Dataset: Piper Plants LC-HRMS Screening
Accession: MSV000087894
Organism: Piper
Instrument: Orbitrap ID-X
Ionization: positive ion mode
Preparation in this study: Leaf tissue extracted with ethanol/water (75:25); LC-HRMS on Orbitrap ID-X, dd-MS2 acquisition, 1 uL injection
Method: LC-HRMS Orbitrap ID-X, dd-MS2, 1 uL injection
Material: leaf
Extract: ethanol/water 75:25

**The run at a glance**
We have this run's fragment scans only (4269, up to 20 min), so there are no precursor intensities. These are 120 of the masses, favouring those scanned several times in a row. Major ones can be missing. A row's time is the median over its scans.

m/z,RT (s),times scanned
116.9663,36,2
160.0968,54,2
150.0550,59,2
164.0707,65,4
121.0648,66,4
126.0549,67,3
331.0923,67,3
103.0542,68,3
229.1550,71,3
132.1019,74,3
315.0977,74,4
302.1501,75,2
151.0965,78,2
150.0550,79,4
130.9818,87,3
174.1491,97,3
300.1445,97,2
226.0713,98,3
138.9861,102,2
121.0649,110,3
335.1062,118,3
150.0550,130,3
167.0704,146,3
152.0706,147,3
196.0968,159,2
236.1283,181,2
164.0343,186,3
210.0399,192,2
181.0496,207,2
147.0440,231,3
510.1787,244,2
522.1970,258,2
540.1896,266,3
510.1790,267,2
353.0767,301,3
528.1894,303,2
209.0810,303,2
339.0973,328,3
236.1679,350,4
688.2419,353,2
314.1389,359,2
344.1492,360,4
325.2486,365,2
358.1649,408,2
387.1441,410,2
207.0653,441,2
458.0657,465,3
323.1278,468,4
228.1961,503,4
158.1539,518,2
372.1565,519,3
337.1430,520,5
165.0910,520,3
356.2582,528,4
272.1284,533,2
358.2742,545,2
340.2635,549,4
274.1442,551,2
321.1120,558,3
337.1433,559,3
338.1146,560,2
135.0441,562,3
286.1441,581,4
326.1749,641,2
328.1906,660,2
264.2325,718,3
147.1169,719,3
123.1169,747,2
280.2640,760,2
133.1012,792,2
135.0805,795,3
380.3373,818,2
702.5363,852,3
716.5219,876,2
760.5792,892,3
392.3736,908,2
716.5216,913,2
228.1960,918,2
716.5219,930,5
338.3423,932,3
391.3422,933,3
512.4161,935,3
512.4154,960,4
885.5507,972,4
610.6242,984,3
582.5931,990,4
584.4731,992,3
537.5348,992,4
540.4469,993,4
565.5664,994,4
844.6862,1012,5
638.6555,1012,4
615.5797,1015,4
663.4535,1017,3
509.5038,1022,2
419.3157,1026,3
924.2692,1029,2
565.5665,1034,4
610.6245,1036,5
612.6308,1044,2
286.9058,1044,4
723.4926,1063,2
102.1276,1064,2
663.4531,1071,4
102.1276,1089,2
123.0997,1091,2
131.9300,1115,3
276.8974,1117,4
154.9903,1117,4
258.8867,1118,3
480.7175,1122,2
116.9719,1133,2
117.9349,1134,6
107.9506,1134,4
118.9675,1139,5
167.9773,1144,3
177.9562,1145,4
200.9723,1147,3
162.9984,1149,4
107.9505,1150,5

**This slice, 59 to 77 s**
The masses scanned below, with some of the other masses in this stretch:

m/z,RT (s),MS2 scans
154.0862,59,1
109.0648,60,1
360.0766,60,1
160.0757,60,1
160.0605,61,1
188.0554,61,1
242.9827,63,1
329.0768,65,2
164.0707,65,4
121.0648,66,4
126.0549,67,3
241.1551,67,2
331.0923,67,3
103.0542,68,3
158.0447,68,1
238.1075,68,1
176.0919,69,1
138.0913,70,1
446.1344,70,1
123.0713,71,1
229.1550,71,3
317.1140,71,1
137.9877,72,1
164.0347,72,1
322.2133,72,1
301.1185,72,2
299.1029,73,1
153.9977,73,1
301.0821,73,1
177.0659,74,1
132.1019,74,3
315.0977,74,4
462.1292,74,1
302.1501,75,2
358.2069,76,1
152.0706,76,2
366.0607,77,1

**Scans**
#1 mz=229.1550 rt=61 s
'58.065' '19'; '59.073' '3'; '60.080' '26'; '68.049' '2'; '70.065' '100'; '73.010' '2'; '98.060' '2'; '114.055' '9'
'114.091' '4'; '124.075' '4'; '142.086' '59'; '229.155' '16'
Tentatively Tmap, CC(C(=O)N1CCCC1C(=O)[O-])[N+](C)(C)C (C11H21N2O3, [M]+). Estimated probability 0.69. Class: Carboxylic acids and derivatives.
Chance of each structure for C11H20N2O3 [M]+:
- Tmap, CC(C(=O)N1CCCC1C(=O)[O-])[N+](C)(C)C (0.69)
- not listed (0.31)
Peaks:
- 229.155: C11H21N2O3+ (precursor)
- 142.086: C7H12NO2+ loss of C4H9NO
- 124.075: C7H10NO+
- 114.055: C5H8NO2+
- 70.065: C4H8N+
- 60.080: C3H10N+
- 58.065: C3H8N+

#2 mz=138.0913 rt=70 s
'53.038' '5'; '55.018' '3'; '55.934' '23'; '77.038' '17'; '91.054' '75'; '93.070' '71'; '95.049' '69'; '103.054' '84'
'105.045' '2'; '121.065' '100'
The ion is C8H12NO+. Estimated probability 1.00. Class: Benzene and substituted derivatives.
Peaks:
- 121.065: C8H9O+ loss of NH3
- 103.054: C8H7+ loss of H2O + NH3
- 95.049: C6H7O+ loss of C2H5N
- 93.070: C7H9+ loss of CH3NO
- 91.054: C7H7+ loss of CH5NO
- 77.038: C6H5+ loss of C2H7NO
- 53.038: C4H5+ loss of C4H7NO

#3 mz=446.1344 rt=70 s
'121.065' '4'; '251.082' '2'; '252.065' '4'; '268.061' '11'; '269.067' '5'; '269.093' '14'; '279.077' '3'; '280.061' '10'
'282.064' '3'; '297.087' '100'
No formula scored well. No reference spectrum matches.

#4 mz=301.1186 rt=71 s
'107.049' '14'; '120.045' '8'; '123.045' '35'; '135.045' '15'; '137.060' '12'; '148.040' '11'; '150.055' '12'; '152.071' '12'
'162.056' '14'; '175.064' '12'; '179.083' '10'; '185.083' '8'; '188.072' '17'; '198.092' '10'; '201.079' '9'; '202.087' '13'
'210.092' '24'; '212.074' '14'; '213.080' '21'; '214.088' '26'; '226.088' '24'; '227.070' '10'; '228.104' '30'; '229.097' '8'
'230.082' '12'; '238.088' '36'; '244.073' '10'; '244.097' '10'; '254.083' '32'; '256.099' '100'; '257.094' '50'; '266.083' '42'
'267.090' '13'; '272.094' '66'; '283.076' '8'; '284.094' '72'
Ion formula probably C16H17N2O4+.

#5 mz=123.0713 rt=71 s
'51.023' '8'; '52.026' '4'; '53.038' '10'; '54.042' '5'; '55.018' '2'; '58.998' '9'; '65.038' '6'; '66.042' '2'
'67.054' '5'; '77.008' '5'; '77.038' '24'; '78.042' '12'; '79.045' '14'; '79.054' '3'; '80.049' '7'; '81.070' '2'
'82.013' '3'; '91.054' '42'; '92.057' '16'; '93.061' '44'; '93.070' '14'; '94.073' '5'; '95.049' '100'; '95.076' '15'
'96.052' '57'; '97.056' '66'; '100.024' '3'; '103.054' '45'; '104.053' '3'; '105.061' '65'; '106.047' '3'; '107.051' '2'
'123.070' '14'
Mass differences fit H2O to 105.061, CO to 95.076, CH2O to 93.061. No formula scored well. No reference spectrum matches.

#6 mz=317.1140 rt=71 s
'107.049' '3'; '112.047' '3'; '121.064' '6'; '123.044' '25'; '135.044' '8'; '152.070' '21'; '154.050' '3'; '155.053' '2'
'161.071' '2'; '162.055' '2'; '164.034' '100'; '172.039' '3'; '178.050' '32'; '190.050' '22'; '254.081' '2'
Ion formula probably C16H17N2O5+. Estimated probability 0.83.
Peaks:
- 190.050: C10H8NO3+
- 178.050: C9H8NO3+
- 164.034: C8H6NO3+
- 152.070: C8H10NO2+
- 135.044: C8H7O2+
- 123.044: C7H7O2+
- 121.064: C8H9O+

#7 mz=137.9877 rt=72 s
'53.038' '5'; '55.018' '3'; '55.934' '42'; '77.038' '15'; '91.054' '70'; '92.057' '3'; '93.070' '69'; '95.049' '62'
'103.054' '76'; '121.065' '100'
No formula scored well. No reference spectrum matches.

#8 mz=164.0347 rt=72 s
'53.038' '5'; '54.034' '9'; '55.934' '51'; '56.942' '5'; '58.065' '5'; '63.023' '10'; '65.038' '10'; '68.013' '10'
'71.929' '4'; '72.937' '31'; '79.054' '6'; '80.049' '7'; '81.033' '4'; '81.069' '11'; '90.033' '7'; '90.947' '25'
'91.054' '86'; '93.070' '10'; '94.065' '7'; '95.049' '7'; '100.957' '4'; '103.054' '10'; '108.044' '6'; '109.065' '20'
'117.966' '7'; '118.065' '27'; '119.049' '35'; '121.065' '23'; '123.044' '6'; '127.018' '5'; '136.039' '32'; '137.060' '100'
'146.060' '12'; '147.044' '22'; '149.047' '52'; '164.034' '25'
Ion formula probably C8H6NO3+. The call may need more than this one scan. Some main peaks are unassigned, so the spectrum may be mixed.

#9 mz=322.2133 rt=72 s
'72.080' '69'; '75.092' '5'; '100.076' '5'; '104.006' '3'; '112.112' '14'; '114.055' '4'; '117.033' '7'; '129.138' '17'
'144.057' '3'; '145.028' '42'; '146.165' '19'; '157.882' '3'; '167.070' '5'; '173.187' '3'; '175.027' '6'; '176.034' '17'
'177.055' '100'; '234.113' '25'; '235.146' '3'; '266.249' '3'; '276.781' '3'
Ion C17H28N3O3+, likely [M+H]+ of C17H27N3O3; structure open. Estimated probability 0.94.
Chance of each structure for C17H27N3O3 [M+H]+:
- COc1cc(C=CC(=O)NCCCNCCCCN)ccc1O (in silico) (0.18)
- COc1cc(C=CC(=O)NCCCCNCCCN)ccc1O (0.16)
- not listed (0.66)
Peaks:
- 177.055: C10H9O3+
- 176.034: C9H6NO3+
- 167.070: C9H11O3+
- 146.165: C7H20N3+
- 145.028: C9H5O2+
- 129.138: C7H17N2+
- 117.033: C8H5O+
- 114.055: C5H8NO2+
- 112.112: C7H14N+
- 100.076: C5H10NO+
- 75.092: C3H11N2+
- 72.080: C4H10N+

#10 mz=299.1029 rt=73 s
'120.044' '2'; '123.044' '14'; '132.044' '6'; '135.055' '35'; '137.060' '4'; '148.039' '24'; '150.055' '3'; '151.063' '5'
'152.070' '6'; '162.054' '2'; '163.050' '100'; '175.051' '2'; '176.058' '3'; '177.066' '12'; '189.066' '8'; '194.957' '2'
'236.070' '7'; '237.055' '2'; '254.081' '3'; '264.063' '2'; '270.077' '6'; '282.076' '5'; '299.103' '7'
Ion formula probably C16H15N2O4+. Estimated probability 0.66.
Peaks:
- 299.103: C16H15N2O4+ (precursor)
- 282.076: C16H12NO4+ loss of NH3
- 270.077: C15H12NO4+ loss of CH3N
- 236.070: C15H10NO2+ loss of CH5NO2
- 189.066: C10H9N2O2+
- 177.066: C9H9N2O2+
- 163.050: C8H7N2O2+
- 152.070: C8H10NO2+
- 148.039: C8H6NO2+
- 135.055: C7H7N2O+
- 132.044: C8H6NO+
- 123.044: C7H7O2+

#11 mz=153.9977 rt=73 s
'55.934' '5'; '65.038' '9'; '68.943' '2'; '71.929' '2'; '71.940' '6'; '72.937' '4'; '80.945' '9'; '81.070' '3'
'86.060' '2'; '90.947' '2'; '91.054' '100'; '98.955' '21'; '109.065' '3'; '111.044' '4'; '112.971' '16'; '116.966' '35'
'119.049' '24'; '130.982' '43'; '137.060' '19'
Likely inorganic or metal-containing ion. Estimated probability 0.80.

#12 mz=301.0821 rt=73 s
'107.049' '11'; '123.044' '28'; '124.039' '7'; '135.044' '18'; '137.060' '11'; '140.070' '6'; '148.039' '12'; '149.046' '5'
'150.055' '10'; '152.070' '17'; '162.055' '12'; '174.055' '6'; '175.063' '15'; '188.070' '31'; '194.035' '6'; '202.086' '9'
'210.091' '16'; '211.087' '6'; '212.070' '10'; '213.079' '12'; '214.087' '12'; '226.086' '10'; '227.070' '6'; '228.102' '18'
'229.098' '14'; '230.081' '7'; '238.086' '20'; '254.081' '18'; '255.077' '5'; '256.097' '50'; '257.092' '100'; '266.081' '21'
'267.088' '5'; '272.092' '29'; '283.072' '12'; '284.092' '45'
Ion formula probably C15H13N2O5+. Estimated probability 0.69.
Chance of each structure for C15H12N2O5 [M+H]+:
- CN(C)c1ccc2nc3c(C(=O)O)cc(=O)c(O)c-3oc2c1 (0.40)
- not listed (0.60)
Peaks:
- 257.092: C14H13N2O3+ loss of CO2
- 255.077: C14H11N2O3+ loss of CH2O2
- 230.081: C13H12NO3+ loss of C2HNO2
- 229.098: C13H13N2O2+ loss of C2O3
- 227.070: C14H11O3+ loss of CH2N2O2
- 226.086: C14H12NO2+ loss of CHNO3
- 213.079: C13H11NO2+•
- 212.070: C13H10NO2+ loss of C2H3NO3
- 211.087: C13H11N2O+ loss of C2H2O4
- 210.091: C14H12NO+ loss of CHNO4
- 202.086: C12H12NO2+ loss of C3HNO3
- 188.070: C11H10NO2+
- 175.063: C10H9NO2+•
- 174.055: C10H8NO2+
- 162.055: C9H8NO2+
- 150.055: C8H8NO2+
- 148.039: C8H6NO2+
- 137.060: C8H9O2+
- 135.044: C8H7O2+
- 124.039: C6H6NO2+
- 123.044: C7H7O2+
- 107.049: C7H7O+

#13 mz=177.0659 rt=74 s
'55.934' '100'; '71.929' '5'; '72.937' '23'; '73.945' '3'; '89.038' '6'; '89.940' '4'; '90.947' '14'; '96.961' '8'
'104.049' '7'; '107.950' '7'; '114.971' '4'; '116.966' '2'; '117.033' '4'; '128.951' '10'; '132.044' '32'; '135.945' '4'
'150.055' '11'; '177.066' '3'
Ion formula probably C9H9N2O2+. The call may need more than this one scan. Some main peaks are unassigned, so the spectrum may be mixed.

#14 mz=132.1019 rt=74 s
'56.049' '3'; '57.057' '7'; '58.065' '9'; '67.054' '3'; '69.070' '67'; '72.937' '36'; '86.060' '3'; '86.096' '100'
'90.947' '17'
[M+H]+ of C6H13NO2; probably Isoleucine, CCC(C)C(N)C(=O)O or a near isomer. Estimated probability 0.72. Class: Carboxylic acids and derivatives.
Peaks:
- 86.096: C5H12N+ loss of CH2O2
- 69.070: C5H9+ loss of CH5NO2
- 58.065: C3H8N+ loss of C3H6O2

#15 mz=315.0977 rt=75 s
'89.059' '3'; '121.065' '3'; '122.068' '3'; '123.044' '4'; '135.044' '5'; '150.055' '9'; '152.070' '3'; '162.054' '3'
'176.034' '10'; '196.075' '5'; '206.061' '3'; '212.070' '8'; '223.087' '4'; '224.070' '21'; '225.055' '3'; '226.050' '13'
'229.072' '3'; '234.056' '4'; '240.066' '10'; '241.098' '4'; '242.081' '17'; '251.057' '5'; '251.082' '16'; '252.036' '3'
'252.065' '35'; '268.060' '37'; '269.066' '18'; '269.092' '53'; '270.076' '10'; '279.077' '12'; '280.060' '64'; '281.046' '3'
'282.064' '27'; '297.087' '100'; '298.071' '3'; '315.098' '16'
Ion C16H15N2O5+, likely [M+H]+ of C16H14N2O5; structure open. Estimated probability 0.94.
Peaks:
- 315.098: C16H15N2O5+ (precursor)
- 297.087: C16H13N2O4+ loss of H2O
- 282.064: C15H10N2O4+•
- 280.060: C16H10NO4+ loss of H2O + NH3
- 279.077: C16H11N2O3+ loss of 2 H2O
- 270.076: C15H12NO4+ loss of CH3NO
- 269.092: C15H13N2O3+ loss of CH2O2
- 268.060: C15H10NO4+ loss of CH5NO
- 252.065: C15H10NO3+ loss of CH5NO2
- 251.082: C15H11N2O2+ loss of CH2O2 + H2O
- 242.081: C14H12NO3+ loss of C2H3NO2
- 240.066: C14H10NO3+ loss of C2H5NO2
- 226.050: C13H8NO3+ loss of C3H7NO2
- 224.070: C14H10NO2+ loss of C2H5NO3
- 212.070: C13H10NO2+
- 196.075: C13H10NO+
- 176.034: C9H6NO3+
- 150.055: C8H8NO2+
- 135.044: C8H7O2+

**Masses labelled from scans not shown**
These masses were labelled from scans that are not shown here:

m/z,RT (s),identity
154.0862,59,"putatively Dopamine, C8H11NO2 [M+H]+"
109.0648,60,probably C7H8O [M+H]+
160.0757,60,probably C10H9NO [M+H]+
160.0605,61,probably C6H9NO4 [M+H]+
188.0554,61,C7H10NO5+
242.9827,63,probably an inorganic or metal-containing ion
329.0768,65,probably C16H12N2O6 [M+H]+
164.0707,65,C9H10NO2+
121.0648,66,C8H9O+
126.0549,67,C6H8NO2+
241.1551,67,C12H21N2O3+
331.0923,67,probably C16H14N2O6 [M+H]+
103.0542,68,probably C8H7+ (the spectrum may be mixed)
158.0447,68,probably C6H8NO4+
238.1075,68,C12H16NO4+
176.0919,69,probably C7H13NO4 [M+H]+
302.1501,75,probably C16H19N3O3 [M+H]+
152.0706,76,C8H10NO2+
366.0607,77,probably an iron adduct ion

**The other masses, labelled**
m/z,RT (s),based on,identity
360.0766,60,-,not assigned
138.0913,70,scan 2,C8H12NO+
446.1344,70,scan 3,not assigned
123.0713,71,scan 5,not assigned
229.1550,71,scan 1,"tentatively Tmap, C11H21N2O3 [M]+"
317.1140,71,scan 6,tentatively C16H17N2O5+
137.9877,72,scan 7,not assigned
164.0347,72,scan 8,tentatively C8H6NO3+ (the spectrum may be mixed)
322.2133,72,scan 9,probably C17H27N3O3 [M+H]+
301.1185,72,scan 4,tentatively C16H17N2O4+
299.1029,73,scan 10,tentatively C16H15N2O4+
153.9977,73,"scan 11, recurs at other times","probably an inorganic or metal-containing ion (perhaps background, or a peak's tail)"
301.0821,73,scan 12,tentatively C15H13N2O5+
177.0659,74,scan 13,tentatively C9H9N2O2+ (the spectrum may be mixed)
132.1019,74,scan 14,"likely Isoleucine or an isomer, C6H13NO2 [M+H]+"
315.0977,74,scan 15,probably C16H14N2O5 [M+H]+
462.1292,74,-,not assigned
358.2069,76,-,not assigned